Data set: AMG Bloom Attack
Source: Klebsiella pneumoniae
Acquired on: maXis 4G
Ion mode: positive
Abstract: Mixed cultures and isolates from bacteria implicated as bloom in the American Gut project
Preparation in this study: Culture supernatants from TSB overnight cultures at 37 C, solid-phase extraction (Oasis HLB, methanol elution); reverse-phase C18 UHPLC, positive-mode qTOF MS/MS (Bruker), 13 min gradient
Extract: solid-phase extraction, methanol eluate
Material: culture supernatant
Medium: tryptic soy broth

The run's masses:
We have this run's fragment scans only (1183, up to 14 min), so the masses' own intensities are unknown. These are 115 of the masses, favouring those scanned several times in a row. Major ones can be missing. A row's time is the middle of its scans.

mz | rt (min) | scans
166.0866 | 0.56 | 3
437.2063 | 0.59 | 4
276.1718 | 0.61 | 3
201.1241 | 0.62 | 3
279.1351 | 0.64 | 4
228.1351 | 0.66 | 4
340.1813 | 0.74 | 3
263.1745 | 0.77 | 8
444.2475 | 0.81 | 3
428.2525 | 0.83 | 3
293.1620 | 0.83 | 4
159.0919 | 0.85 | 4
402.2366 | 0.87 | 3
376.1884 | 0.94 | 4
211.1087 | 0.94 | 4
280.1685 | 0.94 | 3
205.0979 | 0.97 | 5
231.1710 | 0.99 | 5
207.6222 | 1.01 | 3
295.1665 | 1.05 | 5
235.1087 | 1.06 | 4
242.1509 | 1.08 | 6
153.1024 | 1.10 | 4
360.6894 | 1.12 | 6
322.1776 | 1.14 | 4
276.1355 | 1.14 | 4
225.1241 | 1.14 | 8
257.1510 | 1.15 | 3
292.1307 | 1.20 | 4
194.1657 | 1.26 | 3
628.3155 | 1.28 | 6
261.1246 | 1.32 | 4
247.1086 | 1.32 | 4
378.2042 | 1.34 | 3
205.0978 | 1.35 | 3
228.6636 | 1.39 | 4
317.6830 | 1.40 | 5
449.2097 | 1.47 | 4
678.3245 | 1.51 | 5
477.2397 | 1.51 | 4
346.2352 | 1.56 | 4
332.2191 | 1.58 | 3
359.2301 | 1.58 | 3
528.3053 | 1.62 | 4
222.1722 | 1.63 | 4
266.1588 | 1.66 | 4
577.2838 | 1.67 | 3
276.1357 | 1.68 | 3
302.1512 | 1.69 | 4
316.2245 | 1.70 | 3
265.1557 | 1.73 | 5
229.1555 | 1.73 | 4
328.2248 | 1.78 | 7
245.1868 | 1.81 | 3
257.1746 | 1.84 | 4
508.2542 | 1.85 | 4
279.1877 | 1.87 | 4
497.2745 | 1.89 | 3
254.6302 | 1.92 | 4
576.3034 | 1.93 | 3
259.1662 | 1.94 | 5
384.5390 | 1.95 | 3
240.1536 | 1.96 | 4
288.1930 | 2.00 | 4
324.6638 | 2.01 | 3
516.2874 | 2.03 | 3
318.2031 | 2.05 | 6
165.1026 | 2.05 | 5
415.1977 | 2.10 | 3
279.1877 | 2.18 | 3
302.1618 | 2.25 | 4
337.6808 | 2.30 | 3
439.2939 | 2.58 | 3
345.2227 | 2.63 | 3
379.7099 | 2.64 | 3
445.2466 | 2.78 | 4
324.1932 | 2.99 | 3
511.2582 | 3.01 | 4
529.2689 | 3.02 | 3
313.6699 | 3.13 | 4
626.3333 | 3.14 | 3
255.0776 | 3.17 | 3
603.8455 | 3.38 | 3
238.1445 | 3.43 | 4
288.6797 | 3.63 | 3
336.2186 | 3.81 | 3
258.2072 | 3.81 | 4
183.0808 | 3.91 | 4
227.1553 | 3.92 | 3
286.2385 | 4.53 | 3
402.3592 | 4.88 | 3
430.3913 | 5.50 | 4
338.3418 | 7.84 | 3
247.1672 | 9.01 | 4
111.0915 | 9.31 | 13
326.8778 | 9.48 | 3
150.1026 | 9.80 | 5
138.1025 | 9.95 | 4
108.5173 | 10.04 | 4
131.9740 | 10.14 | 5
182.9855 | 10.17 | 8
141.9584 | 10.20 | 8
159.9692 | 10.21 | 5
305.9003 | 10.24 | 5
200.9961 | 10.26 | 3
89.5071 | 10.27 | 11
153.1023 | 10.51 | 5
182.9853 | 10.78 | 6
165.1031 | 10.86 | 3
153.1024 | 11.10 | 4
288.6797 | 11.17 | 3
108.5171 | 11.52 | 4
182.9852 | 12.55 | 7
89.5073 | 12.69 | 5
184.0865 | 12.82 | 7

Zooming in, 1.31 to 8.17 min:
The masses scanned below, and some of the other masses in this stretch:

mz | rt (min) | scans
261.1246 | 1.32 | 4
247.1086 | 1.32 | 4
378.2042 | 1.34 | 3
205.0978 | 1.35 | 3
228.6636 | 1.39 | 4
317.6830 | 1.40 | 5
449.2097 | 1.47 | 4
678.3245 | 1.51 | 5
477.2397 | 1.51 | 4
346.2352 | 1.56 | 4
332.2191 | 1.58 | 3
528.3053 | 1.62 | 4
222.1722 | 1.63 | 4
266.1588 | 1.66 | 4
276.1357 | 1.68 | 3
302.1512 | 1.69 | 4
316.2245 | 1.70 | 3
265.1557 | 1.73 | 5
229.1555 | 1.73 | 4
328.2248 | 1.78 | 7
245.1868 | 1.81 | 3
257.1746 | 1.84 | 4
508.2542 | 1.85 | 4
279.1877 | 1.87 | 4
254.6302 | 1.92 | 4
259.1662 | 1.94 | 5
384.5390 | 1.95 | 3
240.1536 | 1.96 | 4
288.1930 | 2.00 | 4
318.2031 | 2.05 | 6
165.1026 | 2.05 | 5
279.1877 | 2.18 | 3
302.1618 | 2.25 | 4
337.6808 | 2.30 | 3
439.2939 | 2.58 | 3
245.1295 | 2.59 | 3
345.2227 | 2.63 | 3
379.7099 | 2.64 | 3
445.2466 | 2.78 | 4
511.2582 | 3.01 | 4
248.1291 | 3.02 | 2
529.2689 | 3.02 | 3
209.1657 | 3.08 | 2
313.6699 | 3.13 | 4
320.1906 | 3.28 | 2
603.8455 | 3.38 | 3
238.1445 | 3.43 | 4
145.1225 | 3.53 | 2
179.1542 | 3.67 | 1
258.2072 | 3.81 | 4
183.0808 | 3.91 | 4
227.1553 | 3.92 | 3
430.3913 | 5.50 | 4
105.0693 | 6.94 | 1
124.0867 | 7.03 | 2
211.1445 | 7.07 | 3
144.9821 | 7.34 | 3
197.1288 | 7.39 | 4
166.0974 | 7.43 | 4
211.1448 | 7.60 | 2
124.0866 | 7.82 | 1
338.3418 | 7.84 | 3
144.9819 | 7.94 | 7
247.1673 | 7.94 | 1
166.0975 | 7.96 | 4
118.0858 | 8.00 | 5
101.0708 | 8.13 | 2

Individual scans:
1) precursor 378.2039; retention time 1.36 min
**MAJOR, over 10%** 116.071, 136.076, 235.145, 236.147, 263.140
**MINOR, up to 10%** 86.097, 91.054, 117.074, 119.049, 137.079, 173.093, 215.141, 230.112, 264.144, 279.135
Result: Composition C19H28N3O5+; not identified further. Estimated probability 1.00.
Annotated peaks: m/z 116.071 C5H10NO2+; m/z 119.049 C8H7O+; m/z 136.076 C8H10NO+; m/z 235.145 C13H19N2O2+ loss of C6H9NO3; m/z 263.140 C14H19N2O3+ loss of C5H9NO2

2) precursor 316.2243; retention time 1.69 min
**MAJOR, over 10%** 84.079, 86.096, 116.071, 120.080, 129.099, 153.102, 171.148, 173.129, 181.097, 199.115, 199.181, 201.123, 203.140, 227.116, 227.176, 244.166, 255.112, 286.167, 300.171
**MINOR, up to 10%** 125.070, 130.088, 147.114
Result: C15H30N3O4+; most likely C15H29N3O4 as [M+H]+. No structure assigned. Estimated probability 0.98.
Annotated peaks: m/z 84.079 C5H10N+; m/z 86.096 C5H12N+; m/z 116.071 C5H10NO2+; m/z 120.080 C8H10N+; m/z 125.070 C6H9N2O+ loss of C9H21NO3; m/z 147.114 C6H15N2O2+ loss of C9H15NO2; m/z 153.102 C8H13N2O+ loss of C7H17NO3; m/z 171.148 C9H19N2O+ loss of C6H11NO3; m/z 173.129 C8H17N2O2+ loss of C7H13NO2; m/z 199.181 C11H23N2O+ loss of C4H7NO3; m/z 201.123 C9H17N2O3+ loss of C6H13NO; m/z 203.140 C9H19N2O3+ loss of C6H11NO; m/z 227.176 C12H23N2O2+ loss of C3H7NO2; m/z 244.166 C11H22N3O3+ loss of C4H8O

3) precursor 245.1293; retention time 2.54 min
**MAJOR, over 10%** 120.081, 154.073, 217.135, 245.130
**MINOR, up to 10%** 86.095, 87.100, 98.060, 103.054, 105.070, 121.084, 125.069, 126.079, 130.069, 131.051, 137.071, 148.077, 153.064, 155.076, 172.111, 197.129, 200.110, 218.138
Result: Composition C14H17N2O2+; not identified further. Estimated probability 1.00.
Annotated peaks: m/z 98.060 C5H8NO+ loss of C9H9NO; m/z 103.054 C8H7+ loss of C6H10N2O2; m/z 120.081 C8H10N+ loss of C6H7NO2; m/z 153.064 C7H9N2O2+ loss of C7H8; m/z 172.111 C12H14N+ loss of C2H3NO2; m/z 217.135 C13H17N2O+ loss of CO; m/z 245.130 precursor

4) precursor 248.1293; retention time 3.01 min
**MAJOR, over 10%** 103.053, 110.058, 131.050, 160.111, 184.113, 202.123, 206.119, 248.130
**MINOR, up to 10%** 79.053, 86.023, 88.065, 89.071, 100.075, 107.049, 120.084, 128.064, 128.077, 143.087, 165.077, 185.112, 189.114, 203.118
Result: C14H18NO3+; most likely C14H17NO3 as [M+H]+. No structure assigned. Estimated probability 0.94.
Structure candidates for C14H17NO3 [M+H]+, most likely first: 2-(4-oxopent-2-en-2-ylamino)-3-phenylpropanoic acid, CC(=O)C=C(C)NC(Cc1ccccc1)C(=O)O 44%; other 56%
Annotated peaks: m/z 79.053 C6H7+ loss of C8H11NO3; m/z 86.023 C3H4NO2+ loss of C11H14O; m/z 100.075 C5H10NO+ loss of C9H8O2; m/z 103.053 C8H7+ loss of C6H11NO3; m/z 107.049 C7H7O+ loss of C7H11NO2; m/z 131.050 C9H7O+ loss of C5H11NO2; m/z 143.087 C11H11+ loss of C3H7NO3; m/z 160.111 C11H14N+ loss of C3H4O3; m/z 184.113 C13H14N+ loss of CH2O2 + H2O; m/z 202.123 C13H16NO+ loss of CH2O2; m/z 206.119 C12H16NO2+ loss of C2H2O; m/z 248.130 precursor

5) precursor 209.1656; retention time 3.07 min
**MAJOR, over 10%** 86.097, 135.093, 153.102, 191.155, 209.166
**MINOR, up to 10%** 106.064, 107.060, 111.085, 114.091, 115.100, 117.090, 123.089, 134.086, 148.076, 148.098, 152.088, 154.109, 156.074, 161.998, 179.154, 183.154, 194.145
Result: C12H21N2O+; most likely C12H20N2O as [M+H]+. No structure assigned. Estimated probability 0.90.
Structure candidates for C12H20N2O [M+H]+, most likely first: [4-[butyl(methyl)amino]-6-methyl-3-pyridinyl]methanol, CCCCN(C)c1cc(C)ncc1CO 9%; Cc1cc(N(C)CC(C)C)c(CO)cn1 9%; other 82%
Annotated peaks: m/z 86.097 C5H12N+ loss of C7H9NO; m/z 106.064 C7H8N+ loss of C5H13NO; m/z 107.060 C6H7N2+ loss of C6H14O; m/z 114.091 C6H12NO+ loss of C6H9N; m/z 135.093 C8H11N2+ loss of C4H10O; m/z 153.102 C8H13N2O+ loss of C4H8; m/z 179.154 C11H19N2+ loss of CH2O; m/z 191.155 C12H19N2+ loss of H2O; m/z 209.166 precursor

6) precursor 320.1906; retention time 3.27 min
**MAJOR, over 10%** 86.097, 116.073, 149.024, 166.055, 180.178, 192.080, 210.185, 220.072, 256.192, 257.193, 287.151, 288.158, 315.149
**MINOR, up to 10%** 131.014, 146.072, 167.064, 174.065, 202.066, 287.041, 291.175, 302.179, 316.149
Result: C15H30NO4S+; most likely C15H29NO4S as [M+H]+. No structure assigned. Estimated probability 0.97.
Structure candidates for C15H29NO4S [M+H]+, most likely first: 2-(decanoylamino)-4-methylsulfinylbutanoic acid, CCCCCCCCCC(=O)NC(CCS(C)=O)C(=O)O (in silico) 16%; other 84%
Annotated peaks: m/z 86.097 C5H12N+; m/z 166.055 C5H12NO3S+ loss of C10H18O; m/z 210.185 C13H24NO+ loss of C2H6O3S; m/z 256.192 C14H26NO3+ loss of CH4OS; m/z 302.179 C15H28NO3S+ loss of H2O

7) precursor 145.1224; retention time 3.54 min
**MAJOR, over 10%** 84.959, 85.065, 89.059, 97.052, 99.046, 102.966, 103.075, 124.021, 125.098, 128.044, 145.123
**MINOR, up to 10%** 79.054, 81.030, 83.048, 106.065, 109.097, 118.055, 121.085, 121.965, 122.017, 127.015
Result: C8H17O2+; most likely C8H16O2 as [M+H]+. No structure assigned. Estimated probability 0.91.
Structure candidates for C8H16O2 [M+H]+, most likely first: octanoate, CCCCCCCC(=O)O 38%; Methyl heptanoate, CCCCCCC(=O)OC 10%; Hexyl acetate, CCCCCCOC(C)=O 10%; other 42%
Annotated peaks: m/z 79.054 C6H7+; m/z 83.048 C5H7O+; m/z 85.065 C5H9O+ loss of C3H8O; m/z 103.075 C5H11O2+ loss of C3H6; m/z 145.123 precursor

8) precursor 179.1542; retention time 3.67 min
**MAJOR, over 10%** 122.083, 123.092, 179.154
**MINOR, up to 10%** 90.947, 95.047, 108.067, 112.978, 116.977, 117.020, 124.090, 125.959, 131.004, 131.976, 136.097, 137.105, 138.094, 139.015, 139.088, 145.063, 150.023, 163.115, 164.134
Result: C11H19N2+; most likely C11H18N2 as [M+H]+. No structure assigned. Estimated probability 0.94.
Structure candidates for C11H18N2 [M+H]+, most likely first: Cc1cnc(C)c(CCC(C)C)n1 38%; other 62%
Annotated peaks: m/z 123.092 C7H11N2+ loss of C4H8; m/z 179.154 precursor

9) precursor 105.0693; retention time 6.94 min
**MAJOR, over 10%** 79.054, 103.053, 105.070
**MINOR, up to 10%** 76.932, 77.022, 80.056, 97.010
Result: Composition C8H9+; not identified further. A better scan would help confirm this.

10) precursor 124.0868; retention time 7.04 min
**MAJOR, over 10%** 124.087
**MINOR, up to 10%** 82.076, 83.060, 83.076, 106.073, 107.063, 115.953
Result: C6H10N3+; most likely C6H9N3 as [M+H]+. No structure assigned.

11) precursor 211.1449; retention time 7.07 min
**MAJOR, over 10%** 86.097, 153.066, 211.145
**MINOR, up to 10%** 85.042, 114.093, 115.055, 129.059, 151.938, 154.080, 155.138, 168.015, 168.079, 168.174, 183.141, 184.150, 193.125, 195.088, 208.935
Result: Composition C11H19N2O2+; not identified further. A better scan would help confirm this.

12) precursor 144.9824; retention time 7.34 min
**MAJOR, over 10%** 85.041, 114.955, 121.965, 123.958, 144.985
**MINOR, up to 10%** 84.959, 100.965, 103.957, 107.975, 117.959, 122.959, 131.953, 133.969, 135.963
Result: Best ion formula, uncertain: C5H2N2NaS+. A better scan would help confirm this. Some main peaks are unassigned, so the spectrum may be mixed.

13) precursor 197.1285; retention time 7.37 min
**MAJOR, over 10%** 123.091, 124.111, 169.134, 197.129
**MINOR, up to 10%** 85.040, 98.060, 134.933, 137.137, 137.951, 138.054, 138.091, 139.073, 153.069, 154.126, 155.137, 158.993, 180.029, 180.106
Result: Composition C10H17N2O2+; not identified further. Estimated probability 0.90.
Annotated peaks: m/z 85.040 C3H5N2O+ loss of C7H12O; m/z 98.060 C5H8NO+ loss of C5H9NO; m/z 123.091 C7H11N2+ loss of C3H6O2; m/z 124.111 C8H14N+ loss of C2H3NO2; m/z 138.054 C7H8NO2+ loss of C3H9N; m/z 138.091 C8H12NO+ loss of C2H5NO; m/z 169.134 C9H17N2O+ loss of CO; m/z 197.129 precursor

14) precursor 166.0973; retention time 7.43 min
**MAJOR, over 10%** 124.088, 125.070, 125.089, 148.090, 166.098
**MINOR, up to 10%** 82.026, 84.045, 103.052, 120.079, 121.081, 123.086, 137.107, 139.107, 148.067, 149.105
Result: C8H12N3O+; most likely C8H11N3O as [M+H]+. No structure assigned. A better scan would help confirm this. Estimated probability 0.92.
Structure candidates for C8H11N3O [M+H]+, most likely first: CC(=O)Nc1cnc(C)nc1C (in silico) 7%; N-(2,5-dimethylpyrimidin-4-yl)acetamide, CC(=O)Nc1nc(C)ncc1C (in silico) 6%; N-(4,6-dimethylpyrimidin-2-yl)acetamide, CC(=O)Nc1nc(C)cc(C)n1 5%; 1-(4,6-dimethyl-1,3,5-triazin-2-yl)propan-2-one, CC(=O)Cc1nc(C)nc(C)n1 5%; other 77%
Annotated peaks: m/z 84.045 C4H6NO+ loss of C4H6N2; m/z 124.088 C6H10N3+ loss of C2H2O; m/z 125.070 C6H9N2O+ loss of C2H3N; m/z 166.098 precursor

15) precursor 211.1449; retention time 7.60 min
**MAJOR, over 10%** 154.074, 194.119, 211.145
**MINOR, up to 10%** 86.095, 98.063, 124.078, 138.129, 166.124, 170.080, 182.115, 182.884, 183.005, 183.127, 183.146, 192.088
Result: Tentatively Cyclo(proline-leucine), CC(C)CC1NC(=O)C2CCCN2C1=O or a related isomer (C11H18N2O2, [M+H]+).

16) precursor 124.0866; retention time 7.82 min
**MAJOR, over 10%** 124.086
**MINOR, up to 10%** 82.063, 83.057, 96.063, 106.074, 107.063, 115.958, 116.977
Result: Composition C6H10N3+; not identified further.

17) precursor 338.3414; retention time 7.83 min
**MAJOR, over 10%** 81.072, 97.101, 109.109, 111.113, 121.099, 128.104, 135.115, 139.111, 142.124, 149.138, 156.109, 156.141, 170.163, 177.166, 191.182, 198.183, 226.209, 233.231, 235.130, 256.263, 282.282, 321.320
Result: Fragments with one fitting formula: 97.101 C7H13+. No confident formula. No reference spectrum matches.

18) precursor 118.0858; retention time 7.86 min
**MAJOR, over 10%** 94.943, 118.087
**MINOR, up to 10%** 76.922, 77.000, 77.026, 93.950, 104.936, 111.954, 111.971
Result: Best ion formula, uncertain: C5H12NO2+.

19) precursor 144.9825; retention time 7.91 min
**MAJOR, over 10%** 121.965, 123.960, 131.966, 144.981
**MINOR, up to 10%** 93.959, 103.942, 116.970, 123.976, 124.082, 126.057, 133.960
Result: Likely inorganic or metal-containing ion. Estimated probability 0.80.

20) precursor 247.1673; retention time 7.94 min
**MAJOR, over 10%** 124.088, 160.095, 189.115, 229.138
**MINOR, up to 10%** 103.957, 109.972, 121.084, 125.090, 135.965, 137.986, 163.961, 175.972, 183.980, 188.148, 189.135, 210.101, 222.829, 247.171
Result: Best ion formula, uncertain: C12H19N6+. A better scan would help confirm this. Estimated probability 0.75.
Annotated peaks: m/z 124.088 C6H10N3+ loss of C6H9N3; m/z 189.115 C10H13N4+ loss of C2H6N2

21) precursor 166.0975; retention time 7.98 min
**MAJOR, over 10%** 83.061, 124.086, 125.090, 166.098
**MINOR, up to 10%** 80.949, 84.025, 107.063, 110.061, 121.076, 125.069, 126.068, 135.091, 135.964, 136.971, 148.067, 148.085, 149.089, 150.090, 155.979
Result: C8H12N3O+; most likely C8H11N3O as [M+H]+. No structure assigned. A better scan would help confirm this. Estimated probability 0.90.
Annotated peaks: m/z 83.061 C4H7N2+ loss of C4H5NO; m/z 110.061 C6H8NO+ loss of C2H4N2; m/z 121.076 C7H9N2+ loss of CH3NO; m/z 124.086 C6H10N3+ loss of C2H2O; m/z 125.069 C6H9N2O+ loss of C2H3N; m/z 148.085 C8H10N3+ loss of H2O; m/z 166.098 precursor

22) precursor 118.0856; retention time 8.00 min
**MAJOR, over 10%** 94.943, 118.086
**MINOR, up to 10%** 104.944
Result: Best ion formula, uncertain: C5H12NO2+. A better scan would help confirm this.

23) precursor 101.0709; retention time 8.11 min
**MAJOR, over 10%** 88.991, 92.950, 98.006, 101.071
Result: Best ion formula, uncertain: C4H9N2O+.

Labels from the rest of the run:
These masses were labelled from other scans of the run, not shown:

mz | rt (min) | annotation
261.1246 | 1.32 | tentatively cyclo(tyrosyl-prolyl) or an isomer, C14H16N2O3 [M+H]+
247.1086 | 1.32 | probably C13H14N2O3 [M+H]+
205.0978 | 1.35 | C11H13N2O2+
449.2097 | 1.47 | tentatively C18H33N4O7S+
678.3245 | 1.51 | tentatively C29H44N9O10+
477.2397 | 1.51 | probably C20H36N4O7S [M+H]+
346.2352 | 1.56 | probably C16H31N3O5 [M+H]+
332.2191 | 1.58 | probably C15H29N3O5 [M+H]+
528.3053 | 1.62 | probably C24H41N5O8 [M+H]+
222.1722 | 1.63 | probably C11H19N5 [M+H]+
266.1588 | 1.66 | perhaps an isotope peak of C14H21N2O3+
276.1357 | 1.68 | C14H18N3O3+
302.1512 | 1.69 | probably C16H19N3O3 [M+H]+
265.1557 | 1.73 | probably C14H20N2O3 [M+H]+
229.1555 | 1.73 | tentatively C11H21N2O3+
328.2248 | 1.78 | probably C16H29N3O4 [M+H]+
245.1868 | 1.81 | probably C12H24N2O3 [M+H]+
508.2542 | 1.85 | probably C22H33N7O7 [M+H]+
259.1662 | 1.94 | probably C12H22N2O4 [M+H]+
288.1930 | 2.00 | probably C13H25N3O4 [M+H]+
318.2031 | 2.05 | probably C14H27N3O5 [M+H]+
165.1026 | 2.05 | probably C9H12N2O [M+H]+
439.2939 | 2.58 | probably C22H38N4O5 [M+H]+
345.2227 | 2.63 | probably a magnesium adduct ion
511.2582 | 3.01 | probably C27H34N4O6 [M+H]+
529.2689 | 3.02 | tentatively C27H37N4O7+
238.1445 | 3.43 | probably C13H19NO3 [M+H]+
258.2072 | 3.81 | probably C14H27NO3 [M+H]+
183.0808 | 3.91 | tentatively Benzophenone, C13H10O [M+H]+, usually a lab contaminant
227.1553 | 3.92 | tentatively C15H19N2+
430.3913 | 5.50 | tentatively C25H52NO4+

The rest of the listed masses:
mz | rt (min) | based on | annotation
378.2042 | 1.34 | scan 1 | C19H28N3O5+
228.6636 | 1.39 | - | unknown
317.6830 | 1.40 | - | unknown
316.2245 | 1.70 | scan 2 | probably C15H29N3O4 [M+H]+
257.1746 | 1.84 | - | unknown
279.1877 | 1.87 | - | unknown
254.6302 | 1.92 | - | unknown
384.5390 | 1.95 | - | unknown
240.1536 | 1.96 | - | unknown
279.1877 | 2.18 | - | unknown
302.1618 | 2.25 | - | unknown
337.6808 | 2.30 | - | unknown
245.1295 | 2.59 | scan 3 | C14H17N2O2+
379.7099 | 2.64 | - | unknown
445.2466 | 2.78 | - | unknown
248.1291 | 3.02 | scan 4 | probably C14H17NO3 [M+H]+
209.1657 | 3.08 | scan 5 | probably C12H20N2O [M+H]+
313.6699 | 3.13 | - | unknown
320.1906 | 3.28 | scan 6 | probably C15H29NO4S [M+H]+
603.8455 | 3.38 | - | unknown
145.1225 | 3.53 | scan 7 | probably C8H16O2 [M+H]+
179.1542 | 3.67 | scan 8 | probably C11H18N2 [M+H]+
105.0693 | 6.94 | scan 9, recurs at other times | probably C8H9+ (perhaps background, or a peak's tail)
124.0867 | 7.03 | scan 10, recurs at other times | probably C6H9N3 [M+H]+ (perhaps background, or a peak's tail)
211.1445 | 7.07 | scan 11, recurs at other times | probably C11H19N2O2+ (perhaps background, or a peak's tail)
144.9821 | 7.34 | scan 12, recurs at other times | tentatively C5H2N2NaS+ (the spectrum may be mixed) (perhaps background, or a peak's tail)
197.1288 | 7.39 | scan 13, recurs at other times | C10H17N2O2+ (perhaps background, or a peak's tail)
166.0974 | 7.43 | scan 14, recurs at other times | probably C8H11N3O [M+H]+ (perhaps background, or a peak's tail)
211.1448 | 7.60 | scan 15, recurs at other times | tentatively Cyclo(proline-leucine) or an isomer, C11H18N2O2 [M+H]+ (perhaps background, or a peak's tail)
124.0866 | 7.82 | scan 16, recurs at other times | probably C6H10N3+ (perhaps background, or a peak's tail)
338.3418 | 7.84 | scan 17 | unknown
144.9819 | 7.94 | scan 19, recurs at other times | probably an inorganic or metal-containing ion (perhaps background, or a peak's tail)
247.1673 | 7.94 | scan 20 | tentatively C12H19N6+
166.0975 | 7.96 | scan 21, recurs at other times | probably C8H11N3O [M+H]+ (perhaps background, or a peak's tail)
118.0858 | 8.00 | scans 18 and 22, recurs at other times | tentatively C5H12NO2+ (perhaps background, or a peak's tail)
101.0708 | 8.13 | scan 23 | tentatively C4H9N2O+